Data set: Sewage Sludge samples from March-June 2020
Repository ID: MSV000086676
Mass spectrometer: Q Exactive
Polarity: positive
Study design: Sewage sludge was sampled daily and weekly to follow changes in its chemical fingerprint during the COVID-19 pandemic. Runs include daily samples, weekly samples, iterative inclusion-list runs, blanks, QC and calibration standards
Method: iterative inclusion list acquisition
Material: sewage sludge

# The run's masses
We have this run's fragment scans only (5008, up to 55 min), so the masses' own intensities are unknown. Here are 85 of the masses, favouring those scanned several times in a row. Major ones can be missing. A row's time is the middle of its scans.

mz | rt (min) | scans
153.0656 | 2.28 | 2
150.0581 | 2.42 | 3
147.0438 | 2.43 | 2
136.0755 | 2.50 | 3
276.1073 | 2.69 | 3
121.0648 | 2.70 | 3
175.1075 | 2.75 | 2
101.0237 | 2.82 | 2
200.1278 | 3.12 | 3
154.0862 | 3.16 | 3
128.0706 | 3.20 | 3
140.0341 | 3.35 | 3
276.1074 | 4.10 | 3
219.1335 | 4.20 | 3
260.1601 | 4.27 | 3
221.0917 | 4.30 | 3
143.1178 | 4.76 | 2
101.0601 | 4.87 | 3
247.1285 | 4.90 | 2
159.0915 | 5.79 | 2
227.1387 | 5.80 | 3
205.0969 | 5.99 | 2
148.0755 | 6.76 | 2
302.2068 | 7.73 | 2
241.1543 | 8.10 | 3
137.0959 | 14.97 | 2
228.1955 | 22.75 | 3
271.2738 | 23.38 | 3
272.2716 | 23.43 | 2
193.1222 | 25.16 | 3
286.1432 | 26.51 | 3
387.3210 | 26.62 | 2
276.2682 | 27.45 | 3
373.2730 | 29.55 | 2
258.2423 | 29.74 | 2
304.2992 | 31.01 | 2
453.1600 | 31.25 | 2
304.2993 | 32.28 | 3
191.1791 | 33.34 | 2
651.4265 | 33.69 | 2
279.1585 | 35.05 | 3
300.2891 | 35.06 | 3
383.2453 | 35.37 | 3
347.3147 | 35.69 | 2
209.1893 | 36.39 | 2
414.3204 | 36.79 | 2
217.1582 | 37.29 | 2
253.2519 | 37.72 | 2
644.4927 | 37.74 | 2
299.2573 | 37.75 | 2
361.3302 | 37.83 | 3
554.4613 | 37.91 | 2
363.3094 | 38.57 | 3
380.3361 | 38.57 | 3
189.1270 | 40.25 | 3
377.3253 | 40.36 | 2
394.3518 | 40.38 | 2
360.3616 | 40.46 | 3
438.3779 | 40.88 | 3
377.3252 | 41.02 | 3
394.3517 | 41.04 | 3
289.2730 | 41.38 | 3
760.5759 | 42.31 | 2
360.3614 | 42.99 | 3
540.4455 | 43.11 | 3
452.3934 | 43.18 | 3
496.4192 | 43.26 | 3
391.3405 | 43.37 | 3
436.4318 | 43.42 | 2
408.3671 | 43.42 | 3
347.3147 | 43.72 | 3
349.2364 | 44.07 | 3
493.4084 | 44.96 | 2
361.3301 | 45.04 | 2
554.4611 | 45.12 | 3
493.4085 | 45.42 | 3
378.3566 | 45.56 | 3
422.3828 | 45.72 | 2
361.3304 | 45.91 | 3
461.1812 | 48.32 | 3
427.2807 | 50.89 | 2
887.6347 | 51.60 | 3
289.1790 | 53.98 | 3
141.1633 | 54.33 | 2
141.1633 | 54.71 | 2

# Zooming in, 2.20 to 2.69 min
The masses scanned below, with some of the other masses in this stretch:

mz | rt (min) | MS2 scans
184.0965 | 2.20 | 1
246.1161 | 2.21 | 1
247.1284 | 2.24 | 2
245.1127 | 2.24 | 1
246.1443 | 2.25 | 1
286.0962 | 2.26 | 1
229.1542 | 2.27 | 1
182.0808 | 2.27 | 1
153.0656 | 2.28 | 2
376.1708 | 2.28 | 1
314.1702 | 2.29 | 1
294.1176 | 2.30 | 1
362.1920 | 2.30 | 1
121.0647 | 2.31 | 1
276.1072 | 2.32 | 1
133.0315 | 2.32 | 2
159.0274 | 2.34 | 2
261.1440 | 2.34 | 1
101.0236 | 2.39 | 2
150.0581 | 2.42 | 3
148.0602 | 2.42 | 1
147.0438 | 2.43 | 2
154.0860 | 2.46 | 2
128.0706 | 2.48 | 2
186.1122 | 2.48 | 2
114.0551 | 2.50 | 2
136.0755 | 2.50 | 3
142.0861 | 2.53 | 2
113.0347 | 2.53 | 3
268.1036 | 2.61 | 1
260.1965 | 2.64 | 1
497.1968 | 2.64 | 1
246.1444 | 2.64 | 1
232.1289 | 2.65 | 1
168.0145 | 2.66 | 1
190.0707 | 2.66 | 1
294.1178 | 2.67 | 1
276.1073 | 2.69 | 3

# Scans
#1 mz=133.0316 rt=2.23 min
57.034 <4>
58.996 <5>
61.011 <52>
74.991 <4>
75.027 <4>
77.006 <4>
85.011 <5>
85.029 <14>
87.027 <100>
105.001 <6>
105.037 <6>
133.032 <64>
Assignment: Likely formula C5H8O2S ([M+H]+, ion C5H9O2S+). Confidence 0.93. Class: Lactones.
Candidates for C5H8O2S [M+H]+, with the chance of each: 3-methylsulfanyloxolan-2-one, CSC1CCOC1=O 42% | something else 58%

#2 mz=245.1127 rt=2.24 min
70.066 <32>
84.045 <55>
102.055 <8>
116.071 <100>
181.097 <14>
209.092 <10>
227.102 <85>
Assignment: Mass differences fit H2O to 227.102, 2 H2O to 209.092, CH2O2 + H2O to 181.097, C5H7NO3 to 116.071. Assigned ions: 116.071 C5H10NO2+, 84.045 C4H6NO+. Tentatively Glu-Pro, NC(CCC(=O)O)C(=O)N1CCCC1C(=O)O or a related isomer (C10H16N2O5, [M+H]+). Confidence 0.69. Class: Carboxylic acids and derivatives.

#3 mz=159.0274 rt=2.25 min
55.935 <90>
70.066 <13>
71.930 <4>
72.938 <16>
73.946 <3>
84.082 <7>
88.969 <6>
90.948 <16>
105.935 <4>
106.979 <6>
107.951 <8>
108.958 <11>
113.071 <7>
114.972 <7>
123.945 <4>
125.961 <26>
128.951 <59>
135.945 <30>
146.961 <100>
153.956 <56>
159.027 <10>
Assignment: Reads as inorganic or metal-containing ion. Confidence 0.80.

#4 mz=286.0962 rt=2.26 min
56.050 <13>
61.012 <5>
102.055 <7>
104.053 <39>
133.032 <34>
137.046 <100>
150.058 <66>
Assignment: Best ion formula, uncertain: C10H14N5O5+. The selected precursor is its M+2 isotope peak.

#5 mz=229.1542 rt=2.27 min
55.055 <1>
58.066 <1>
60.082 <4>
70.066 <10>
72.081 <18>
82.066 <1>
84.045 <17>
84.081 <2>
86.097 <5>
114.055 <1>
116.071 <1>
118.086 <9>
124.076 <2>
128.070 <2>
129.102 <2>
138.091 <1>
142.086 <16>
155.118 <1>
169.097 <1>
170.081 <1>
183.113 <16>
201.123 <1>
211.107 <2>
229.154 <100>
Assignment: Mass differences fit C2H6O to 183.113. [M]+ of C11H21N2O3, probably Tmap, CC(C(=O)N1CCCC1C(=O)[O-])[N+](C)(C)C. Confidence 0.71.
Candidates for C11H20N2O3 [M]+, with the chance of each: Tmap, CC(C(=O)N1CCCC1C(=O)[O-])[N+](C)(C)C 71% | something else 29%

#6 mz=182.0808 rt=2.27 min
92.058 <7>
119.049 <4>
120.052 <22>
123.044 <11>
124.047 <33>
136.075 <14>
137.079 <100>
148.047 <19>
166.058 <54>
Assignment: Mass differences fit CH2O2 to 136.075. Composition C9H12NO3+; not identified further. Some main peaks are unassigned, so the spectrum may be mixed.

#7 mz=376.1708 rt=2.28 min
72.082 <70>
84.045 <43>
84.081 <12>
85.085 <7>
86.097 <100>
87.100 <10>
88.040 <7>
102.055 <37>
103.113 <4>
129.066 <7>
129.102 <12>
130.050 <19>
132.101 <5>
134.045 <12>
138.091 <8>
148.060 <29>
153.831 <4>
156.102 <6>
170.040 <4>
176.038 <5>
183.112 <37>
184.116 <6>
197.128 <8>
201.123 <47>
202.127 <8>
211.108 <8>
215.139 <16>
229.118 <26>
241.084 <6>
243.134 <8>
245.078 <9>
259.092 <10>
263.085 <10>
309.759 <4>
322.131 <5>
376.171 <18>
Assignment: Likely formula C15H25N3O8 ([M+H]+, ion C15H26N3O8+). Confidence 0.95.

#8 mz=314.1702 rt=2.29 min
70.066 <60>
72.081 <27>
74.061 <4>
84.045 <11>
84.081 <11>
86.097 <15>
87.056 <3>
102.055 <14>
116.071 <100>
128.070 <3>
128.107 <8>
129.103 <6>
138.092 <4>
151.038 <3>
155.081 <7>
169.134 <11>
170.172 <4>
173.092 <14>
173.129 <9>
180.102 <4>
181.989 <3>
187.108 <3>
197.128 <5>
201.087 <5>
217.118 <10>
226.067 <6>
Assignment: Likely formula C14H23N3O5 ([M+H]+, ion C14H24N3O5+). Confidence 0.84.

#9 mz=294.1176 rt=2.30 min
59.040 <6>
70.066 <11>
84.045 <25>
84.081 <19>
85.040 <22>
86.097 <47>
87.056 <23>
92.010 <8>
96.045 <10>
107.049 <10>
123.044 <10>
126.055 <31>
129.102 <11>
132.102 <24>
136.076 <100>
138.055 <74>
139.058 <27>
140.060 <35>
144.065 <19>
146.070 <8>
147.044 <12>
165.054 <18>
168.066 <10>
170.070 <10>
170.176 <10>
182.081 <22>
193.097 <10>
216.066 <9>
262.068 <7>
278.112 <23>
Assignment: Likely N-Acetylmuramic Acid, CC(=O)NC1C(O)OC(CO)C(O)C1OC(C)C(=O)O or a close isomer (C11H19NO8, [M+H]+). This scan alone may not settle the call. Confidence 0.83.
Candidates for C11H19NO8 [M+H]+, with the chance of each: N-Acetylmuramic Acid, CC(=O)NC1C(O)OC(CO)C(O)C1OC(C)C(=O)O 57% | something else 43%

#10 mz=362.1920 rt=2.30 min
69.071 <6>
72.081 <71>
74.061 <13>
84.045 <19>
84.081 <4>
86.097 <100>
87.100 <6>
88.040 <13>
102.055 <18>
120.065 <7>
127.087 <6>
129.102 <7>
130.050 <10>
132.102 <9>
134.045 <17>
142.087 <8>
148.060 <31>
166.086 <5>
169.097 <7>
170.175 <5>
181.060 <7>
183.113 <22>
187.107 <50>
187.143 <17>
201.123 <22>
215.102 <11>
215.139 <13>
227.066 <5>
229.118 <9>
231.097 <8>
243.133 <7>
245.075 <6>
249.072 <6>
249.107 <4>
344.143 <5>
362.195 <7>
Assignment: Likely formula C15H27N3O7 ([M+H]+, ion C15H28N3O7+). Confidence 0.96.

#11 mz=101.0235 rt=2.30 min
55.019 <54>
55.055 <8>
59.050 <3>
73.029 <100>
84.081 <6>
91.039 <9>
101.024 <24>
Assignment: Composition C4H5O3+; not identified further. Confidence 1.00.

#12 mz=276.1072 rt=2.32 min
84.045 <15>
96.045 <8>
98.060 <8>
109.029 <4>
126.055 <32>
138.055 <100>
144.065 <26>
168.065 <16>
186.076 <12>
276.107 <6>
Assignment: Elutes with scan 9, and the two masses fit one molecule, C11H19NO8, as [M+H]+ there and [M+H-H2O]+ here. So this ion is probably C11H18NO7+.

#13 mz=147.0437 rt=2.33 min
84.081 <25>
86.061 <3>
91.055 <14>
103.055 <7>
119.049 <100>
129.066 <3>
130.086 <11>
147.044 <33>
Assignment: Mass differences fit CO to 119.049. By mass alone: 103.055 C8H7+, 91.055 C7H7+, 84.081 C5H10N+. Commonly read as 84.081 (lysine or pipecolate immonium), though other structures fit.

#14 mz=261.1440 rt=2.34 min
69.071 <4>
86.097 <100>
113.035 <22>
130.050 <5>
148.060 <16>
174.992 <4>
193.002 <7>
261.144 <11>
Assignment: Likely Leu-Glu, CC(C)CC(N)C(=O)NC(CCC(=O)O)C(=O)O or a close isomer (C11H20N2O5, [M+H]+). Confidence 0.86. Class: Carboxylic acids and derivatives.

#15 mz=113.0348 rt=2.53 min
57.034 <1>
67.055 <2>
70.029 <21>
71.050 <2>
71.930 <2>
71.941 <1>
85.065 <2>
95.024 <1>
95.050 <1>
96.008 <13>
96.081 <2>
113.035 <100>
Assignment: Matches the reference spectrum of Uracil. Formula C4H4N2O2, ion [M+H]+, structure O=c1cc[nH]c(=O)[nH]1. Stereochemistry is not determined.

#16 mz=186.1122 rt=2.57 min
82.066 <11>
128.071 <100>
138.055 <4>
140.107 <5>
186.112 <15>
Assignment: Composition C9H16NO3+; not identified further. Confidence 1.00. Class: Carboxylic acids and derivatives.

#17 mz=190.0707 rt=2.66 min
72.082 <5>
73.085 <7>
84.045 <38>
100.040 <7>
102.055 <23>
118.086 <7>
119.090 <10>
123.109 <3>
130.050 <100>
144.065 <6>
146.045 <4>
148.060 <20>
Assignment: Likely formula C7H11NO5 ([M+H]+, ion C7H12NO5+). Confidence 0.86.
Candidates for C7H11NO5 [M+H]+, with the chance of each: N-acetyl-dl-glutamic acid, CC(=O)NC(CCC(=O)O)C(=O)O 25% | something else 75%

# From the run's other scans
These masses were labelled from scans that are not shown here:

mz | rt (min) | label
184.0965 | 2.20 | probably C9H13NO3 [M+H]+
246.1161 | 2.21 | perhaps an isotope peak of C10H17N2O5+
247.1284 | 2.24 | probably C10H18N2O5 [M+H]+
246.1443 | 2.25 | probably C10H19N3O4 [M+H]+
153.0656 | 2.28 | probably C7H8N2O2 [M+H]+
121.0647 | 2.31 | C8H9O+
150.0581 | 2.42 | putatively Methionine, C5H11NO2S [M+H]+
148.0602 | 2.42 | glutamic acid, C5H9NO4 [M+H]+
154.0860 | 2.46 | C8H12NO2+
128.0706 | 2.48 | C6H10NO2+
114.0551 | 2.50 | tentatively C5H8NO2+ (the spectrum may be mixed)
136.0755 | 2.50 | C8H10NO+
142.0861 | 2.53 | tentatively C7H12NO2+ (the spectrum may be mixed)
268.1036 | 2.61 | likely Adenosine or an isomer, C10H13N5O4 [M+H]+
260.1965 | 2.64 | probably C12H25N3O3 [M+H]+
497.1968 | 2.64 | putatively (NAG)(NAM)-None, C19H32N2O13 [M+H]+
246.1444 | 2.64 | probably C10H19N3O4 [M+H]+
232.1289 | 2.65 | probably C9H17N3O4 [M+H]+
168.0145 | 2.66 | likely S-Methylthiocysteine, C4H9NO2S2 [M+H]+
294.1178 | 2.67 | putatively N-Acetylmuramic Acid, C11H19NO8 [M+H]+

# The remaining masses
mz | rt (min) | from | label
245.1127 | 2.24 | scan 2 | tentatively Glu-Pro or an isomer, C10H16N2O5 [M+H]+
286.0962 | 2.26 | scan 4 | perhaps an isotope peak of C10H14N5O5+
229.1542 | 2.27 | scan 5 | likely Tmap, C11H21N2O3 [M]+
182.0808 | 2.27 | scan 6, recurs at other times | probably C9H12NO3+ (the spectrum may be mixed) (perhaps background, or a peak's tail)
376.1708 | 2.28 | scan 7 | probably C15H25N3O8 [M+H]+
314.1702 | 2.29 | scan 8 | probably C14H23N3O5 [M+H]+
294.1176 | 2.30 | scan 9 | likely N-Acetylmuramic Acid or an isomer, C11H19NO8 [M+H]+
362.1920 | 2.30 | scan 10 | probably C15H27N3O7 [M+H]+
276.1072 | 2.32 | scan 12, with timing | probably [M+H-H2O]+ of the molecule that gives 294.1176 (likely N-Acetylmuramic Acid or an isomer)
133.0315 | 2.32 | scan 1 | probably C5H8O2S [M+H]+
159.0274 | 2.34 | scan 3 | probably an inorganic or metal-containing ion
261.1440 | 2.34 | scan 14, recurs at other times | likely Leu-Glu or an isomer, C11H20N2O5 [M+H]+ (perhaps background, or a peak's tail)
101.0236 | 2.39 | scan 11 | C4H5O3+
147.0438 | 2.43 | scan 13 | unlabelled
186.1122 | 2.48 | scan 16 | C9H16NO3+
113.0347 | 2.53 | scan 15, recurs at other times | putatively Uracil, C4H4N2O2 [M+H]+ (perhaps background, or a peak's tail)
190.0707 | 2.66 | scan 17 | probably C7H11NO5 [M+H]+
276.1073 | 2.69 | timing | probably [M+H-H2O]+ of the molecule that gives 294.1178 (putatively N-Acetylmuramic Acid)

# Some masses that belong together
- At 2.30 min, 2 masses probably come from one molecule, likely N-Acetylmuramic Acid or an isomer (C11H19NO8): 294.1176 [M+H]+ and 276.1072 [M+H-H2O]+.
- At 2.67 min, 2 masses probably come from one molecule, putatively N-Acetylmuramic Acid (C11H19NO8): 294.1178 [M+H]+ and 276.1073 [M+H-H2O]+.